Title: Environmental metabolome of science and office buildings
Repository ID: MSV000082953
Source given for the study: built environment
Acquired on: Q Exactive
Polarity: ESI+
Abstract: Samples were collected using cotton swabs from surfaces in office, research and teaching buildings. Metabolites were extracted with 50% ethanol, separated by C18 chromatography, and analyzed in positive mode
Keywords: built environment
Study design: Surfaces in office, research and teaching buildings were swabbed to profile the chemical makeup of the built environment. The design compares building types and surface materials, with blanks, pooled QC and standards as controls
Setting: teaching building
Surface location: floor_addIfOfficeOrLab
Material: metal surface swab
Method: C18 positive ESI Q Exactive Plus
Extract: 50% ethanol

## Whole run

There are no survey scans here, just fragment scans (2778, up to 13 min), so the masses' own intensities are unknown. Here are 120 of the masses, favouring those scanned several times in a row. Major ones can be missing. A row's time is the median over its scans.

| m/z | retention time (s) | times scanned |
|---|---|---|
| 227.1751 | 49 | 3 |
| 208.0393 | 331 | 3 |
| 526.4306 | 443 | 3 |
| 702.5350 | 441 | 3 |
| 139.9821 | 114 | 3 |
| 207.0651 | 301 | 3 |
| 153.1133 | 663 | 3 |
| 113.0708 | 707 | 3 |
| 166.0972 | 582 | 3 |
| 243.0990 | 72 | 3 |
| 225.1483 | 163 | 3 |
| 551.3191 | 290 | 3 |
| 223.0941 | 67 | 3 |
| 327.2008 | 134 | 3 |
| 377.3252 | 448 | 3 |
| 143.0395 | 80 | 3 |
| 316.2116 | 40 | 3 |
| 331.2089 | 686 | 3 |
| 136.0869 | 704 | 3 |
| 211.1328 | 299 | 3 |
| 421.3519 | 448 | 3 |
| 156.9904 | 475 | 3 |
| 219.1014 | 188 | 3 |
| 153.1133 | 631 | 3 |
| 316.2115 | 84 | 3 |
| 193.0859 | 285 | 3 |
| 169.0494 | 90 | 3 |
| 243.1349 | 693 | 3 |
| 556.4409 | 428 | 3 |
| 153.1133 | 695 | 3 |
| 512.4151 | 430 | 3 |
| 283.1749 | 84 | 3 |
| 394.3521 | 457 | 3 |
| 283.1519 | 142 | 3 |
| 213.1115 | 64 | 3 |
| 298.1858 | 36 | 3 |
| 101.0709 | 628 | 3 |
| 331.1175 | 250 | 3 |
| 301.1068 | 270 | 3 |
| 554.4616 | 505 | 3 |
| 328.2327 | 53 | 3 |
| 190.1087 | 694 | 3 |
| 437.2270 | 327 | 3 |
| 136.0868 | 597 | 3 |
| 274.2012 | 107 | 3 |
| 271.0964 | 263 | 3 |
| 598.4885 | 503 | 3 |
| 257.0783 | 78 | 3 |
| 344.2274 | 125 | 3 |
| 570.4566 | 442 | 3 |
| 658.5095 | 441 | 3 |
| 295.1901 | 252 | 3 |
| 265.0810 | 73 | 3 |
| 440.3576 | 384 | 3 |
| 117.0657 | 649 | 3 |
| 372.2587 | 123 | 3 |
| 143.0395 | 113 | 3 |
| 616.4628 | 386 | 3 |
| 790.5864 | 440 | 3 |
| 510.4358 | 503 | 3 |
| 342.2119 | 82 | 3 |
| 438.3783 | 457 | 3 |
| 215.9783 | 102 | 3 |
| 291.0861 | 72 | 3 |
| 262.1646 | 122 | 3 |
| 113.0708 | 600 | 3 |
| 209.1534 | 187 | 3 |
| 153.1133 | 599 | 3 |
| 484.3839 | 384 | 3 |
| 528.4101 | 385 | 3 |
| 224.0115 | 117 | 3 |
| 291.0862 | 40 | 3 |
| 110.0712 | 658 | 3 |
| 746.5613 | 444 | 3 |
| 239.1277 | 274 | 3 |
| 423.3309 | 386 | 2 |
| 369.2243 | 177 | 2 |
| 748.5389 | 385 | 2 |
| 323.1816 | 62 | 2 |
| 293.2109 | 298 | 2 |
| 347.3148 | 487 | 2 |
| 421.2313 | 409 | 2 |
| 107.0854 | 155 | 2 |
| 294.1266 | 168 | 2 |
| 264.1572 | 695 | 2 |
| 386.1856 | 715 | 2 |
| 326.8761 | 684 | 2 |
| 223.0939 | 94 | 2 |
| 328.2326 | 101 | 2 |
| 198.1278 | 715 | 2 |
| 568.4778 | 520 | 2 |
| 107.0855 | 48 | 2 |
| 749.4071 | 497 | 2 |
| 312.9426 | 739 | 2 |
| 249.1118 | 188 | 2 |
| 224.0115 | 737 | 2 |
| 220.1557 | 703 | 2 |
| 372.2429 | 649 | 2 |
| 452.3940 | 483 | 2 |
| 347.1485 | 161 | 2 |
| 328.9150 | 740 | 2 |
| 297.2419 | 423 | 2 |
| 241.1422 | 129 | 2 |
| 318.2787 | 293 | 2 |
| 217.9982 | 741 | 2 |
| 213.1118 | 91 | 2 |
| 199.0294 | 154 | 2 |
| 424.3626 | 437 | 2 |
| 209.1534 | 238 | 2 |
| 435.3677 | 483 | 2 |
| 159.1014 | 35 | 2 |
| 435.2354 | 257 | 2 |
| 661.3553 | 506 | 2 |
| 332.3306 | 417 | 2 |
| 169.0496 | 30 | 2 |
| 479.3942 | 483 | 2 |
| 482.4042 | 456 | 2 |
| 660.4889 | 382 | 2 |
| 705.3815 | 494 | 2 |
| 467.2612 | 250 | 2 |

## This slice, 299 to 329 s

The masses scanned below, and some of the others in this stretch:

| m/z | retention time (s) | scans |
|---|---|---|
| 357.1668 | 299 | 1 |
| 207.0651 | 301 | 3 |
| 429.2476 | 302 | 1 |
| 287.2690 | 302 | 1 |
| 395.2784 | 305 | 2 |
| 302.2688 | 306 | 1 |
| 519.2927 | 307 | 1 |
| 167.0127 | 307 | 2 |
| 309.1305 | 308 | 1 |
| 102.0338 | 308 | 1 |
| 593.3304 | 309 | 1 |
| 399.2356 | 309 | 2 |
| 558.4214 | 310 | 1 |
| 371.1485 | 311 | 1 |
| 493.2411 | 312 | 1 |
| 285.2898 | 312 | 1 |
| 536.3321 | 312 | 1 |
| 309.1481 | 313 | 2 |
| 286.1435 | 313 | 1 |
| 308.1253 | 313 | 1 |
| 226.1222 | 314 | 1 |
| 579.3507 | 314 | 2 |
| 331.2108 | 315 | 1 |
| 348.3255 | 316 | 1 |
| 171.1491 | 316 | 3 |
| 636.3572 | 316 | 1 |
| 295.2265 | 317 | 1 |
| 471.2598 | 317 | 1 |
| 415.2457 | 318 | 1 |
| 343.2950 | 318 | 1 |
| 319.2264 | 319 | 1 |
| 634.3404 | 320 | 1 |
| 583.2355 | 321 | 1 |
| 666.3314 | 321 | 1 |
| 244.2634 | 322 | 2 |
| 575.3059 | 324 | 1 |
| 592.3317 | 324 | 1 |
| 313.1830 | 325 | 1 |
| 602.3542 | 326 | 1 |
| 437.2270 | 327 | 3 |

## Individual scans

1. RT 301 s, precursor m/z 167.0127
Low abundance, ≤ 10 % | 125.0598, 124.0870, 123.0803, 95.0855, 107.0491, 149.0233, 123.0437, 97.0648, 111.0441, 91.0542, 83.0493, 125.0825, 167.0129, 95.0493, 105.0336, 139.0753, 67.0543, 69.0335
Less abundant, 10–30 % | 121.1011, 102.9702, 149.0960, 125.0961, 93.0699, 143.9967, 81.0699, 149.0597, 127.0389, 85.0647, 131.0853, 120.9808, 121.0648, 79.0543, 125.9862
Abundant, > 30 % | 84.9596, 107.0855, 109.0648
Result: Likely inorganic or metal-containing ion. A better scan would help confirm this.

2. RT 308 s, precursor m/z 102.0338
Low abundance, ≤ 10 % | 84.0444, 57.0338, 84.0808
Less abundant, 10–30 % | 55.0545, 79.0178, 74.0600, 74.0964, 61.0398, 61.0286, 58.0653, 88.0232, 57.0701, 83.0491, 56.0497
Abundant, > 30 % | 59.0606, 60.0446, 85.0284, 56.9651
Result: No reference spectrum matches. No formula scored well.

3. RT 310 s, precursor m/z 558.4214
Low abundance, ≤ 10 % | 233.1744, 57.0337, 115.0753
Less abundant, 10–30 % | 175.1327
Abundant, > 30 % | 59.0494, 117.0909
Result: [M+NH4]+ of C27H56O10: PPG (9), CC(O)COC(C)COC(C)COC(C)COC(C)COC(C)COC(C)COC(C)COC(C)CO.
Ranked candidates for C27H56O10 [M+NH4]+: PPG (9), CC(O)COC(C)COC(C)COC(C)COC(C)COC(C)COC(C)COC(C)COC(C)CO, p=0.96; none of these, p=0.04

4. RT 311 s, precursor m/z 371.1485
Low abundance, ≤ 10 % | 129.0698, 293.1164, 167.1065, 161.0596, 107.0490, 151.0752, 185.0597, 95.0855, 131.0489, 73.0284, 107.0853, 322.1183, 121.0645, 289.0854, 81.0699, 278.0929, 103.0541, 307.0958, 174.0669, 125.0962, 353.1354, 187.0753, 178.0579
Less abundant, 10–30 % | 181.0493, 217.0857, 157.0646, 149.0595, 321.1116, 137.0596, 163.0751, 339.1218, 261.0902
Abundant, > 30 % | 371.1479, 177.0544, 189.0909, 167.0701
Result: The ion is C21H23O6+.

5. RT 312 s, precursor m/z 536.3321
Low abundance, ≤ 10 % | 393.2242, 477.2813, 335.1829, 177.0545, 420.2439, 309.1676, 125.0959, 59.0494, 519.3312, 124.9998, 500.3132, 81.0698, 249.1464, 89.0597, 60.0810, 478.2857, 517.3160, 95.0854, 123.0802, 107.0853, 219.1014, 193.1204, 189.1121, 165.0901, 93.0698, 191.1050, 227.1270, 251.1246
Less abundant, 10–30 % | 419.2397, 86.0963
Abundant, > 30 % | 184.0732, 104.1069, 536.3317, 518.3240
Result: Tentatively the lipid LPC 18:2;O (C26H50NO8P, [M+H]+).

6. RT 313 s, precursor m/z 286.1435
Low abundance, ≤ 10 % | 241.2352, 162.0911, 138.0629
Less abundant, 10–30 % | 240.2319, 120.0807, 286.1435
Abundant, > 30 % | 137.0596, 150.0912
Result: Ion C17H20NO3+, likely [M+H]+ of C17H19NO3; structure open.

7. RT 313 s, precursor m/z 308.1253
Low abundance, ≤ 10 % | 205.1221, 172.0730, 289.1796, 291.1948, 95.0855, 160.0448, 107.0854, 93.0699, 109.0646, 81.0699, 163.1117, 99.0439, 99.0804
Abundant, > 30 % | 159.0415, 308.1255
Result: Comes out with scan 6, and the two masses fit one molecule, C17H19NO3, as [M+H]+ there and [M+Na]+ here. That would make the ion C17H19NNaO3+.

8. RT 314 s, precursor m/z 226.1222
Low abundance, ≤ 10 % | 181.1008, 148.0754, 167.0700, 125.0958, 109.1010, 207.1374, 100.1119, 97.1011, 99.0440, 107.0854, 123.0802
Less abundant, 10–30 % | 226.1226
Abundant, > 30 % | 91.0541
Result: The ion is C15H16NO+.

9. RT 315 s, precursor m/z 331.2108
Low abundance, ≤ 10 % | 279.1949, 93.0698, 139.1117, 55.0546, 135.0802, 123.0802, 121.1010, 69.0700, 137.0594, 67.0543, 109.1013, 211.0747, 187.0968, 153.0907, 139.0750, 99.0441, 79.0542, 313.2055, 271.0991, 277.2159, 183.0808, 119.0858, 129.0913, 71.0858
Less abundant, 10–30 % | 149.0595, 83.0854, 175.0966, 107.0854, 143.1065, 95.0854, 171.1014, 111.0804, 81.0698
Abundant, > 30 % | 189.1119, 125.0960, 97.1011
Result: Ion C17H31O6+, likely [M+H]+ of C17H30O6; structure open.
Ranked candidates for C17H30O6 [M+H]+: O=C(O)CCCCCCCOC(=O)CCCCCCCC(=O)O (in silico), p=0.10; none of these, p=0.90

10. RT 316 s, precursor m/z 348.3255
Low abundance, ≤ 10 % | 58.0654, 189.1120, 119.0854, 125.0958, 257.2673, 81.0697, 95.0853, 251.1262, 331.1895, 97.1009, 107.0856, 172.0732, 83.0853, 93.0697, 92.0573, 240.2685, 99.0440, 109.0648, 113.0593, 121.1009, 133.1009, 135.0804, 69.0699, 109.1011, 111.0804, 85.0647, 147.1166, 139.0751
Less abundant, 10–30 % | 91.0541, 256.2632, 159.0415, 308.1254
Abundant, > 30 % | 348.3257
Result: Ion C23H42NO+, likely [M]+ of C23H42NO; structure open.
Ranked candidates for C23H42NO [M]+: C[N+](C)(CCCCCCCCCCCCCCO)Cc1ccccc1 (in silico), p=0.15; none of these, p=0.85

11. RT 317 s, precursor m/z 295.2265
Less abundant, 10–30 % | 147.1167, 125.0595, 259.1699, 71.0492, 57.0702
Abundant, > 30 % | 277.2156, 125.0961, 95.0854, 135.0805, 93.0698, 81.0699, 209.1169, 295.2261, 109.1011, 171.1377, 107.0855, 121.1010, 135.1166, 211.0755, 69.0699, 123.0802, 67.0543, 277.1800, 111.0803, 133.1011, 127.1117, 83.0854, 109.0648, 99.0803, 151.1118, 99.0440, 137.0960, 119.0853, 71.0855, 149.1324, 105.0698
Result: Ion C18H31O3+, likely [M+H]+ of C18H30O3; structure open.

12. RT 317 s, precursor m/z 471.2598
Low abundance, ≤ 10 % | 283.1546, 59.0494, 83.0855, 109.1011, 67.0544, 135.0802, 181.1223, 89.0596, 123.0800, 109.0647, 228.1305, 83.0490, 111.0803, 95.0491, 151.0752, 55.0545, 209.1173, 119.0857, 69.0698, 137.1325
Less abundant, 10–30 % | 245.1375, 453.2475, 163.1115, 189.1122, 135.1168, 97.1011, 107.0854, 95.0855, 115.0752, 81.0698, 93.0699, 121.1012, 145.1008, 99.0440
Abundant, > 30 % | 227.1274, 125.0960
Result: Ion C24H39O9+, likely [M+H]+ of C24H38O9; structure open.

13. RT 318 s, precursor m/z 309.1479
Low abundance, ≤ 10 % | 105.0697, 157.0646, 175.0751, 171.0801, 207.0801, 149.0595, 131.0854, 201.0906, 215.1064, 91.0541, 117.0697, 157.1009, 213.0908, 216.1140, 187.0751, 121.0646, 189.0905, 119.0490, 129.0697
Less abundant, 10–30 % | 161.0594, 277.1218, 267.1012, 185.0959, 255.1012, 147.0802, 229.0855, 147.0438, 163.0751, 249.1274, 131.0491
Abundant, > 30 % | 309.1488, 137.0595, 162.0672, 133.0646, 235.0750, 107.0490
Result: The ion is C20H21O3+.

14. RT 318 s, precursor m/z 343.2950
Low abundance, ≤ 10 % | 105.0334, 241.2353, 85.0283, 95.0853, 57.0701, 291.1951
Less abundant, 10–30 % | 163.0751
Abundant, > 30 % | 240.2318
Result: Formula C19H39N2O3, ion [M]+. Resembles Lauramidopropyl betaine (CCCCCCCCCCCC(=O)NCCC[N+](C)(C)CC(=O)O) but not peak for peak; possibly an isomer. The spectrum does not place double bonds or branches.

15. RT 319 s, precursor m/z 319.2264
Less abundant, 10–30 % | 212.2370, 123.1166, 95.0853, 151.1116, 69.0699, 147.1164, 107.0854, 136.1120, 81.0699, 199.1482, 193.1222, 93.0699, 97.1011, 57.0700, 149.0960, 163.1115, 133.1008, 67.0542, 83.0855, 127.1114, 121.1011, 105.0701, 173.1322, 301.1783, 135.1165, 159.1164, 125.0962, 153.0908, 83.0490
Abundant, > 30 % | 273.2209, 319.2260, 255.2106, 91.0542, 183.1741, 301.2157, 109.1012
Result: The ion is C20H31O3+.

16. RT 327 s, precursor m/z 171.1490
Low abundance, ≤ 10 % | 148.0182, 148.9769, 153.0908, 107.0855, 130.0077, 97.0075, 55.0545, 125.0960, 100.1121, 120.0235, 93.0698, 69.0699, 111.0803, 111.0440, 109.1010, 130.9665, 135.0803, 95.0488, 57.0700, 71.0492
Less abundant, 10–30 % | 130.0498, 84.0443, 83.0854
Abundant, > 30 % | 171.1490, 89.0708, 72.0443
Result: Ion C9H19N2O+, likely [M+H]+ of C9H18N2O; structure open.
Ranked candidates for C9H18N2O [M+H]+: 3-Cyclohexyl-1,1-dimethylurea, CN(C)C(=O)NC1CCCCC1, p=0.14; none of these, p=0.86

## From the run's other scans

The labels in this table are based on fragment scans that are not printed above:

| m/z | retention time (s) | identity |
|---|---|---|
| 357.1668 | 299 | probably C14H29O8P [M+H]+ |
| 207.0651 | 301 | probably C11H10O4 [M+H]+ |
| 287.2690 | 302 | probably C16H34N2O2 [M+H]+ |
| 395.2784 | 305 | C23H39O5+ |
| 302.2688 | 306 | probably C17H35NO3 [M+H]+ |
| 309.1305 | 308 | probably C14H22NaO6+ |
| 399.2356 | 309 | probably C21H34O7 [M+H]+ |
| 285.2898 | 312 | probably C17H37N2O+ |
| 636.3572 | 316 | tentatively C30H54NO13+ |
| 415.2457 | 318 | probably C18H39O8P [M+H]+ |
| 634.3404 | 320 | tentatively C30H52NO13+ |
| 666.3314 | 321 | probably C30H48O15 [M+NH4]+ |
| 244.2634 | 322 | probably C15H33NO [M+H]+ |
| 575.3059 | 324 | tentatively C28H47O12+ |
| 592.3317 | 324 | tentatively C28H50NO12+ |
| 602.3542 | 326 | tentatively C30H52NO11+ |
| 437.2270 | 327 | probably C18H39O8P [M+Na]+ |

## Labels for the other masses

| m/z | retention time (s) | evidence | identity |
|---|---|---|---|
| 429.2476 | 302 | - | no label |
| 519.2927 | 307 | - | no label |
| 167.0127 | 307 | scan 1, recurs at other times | probably an inorganic or metal-containing ion (perhaps background, or a peak's tail) |
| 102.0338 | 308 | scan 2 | no label |
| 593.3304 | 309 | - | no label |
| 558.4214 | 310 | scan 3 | PPG (9), C27H56O10 [M+NH4]+, usually a lab contaminant |
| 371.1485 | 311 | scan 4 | C21H23O6+ |
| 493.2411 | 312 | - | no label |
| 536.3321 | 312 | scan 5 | tentatively LPC 18:2;O, C26H50NO8P [M+H]+ |
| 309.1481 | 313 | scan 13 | C20H21O3+ |
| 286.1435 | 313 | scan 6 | probably C17H19NO3 [M+H]+ |
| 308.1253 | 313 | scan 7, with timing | probably [M+Na]+ of the molecule that gives 286.1435 (C17H19NO3) |
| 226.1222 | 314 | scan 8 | C15H16NO+ |
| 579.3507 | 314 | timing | probably [M+K]+ of the molecule that gives 558.4214 (PPG (9)), usually a lab contaminant |
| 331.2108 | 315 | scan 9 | probably C17H30O6 [M+H]+ |
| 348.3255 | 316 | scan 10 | probably C23H42NO [M]+ |
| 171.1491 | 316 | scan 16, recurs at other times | probably C9H18N2O [M+H]+ (perhaps background, or a peak's tail) |
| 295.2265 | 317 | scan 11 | probably C18H30O3 [M+H]+ |
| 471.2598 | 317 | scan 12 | probably C24H38O9 [M+H]+ |
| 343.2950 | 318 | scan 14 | tentatively Lauramidopropyl betaine or an isomer, C19H39N2O3 [M]+, usually a lab contaminant |
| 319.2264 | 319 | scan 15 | C20H31O3+ |
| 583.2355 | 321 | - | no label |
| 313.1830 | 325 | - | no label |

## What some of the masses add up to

- At 310 s, 2 masses probably come from one molecule, PPG (9) (C27H56O10), usually a lab contaminant: 558.4214 [M+NH4]+ and 579.3507 [M+K]+.
- At 313 s, 2 masses probably come from one molecule, C17H19NO3: 286.1435 [M+H]+ and 308.1253 [M+Na]+.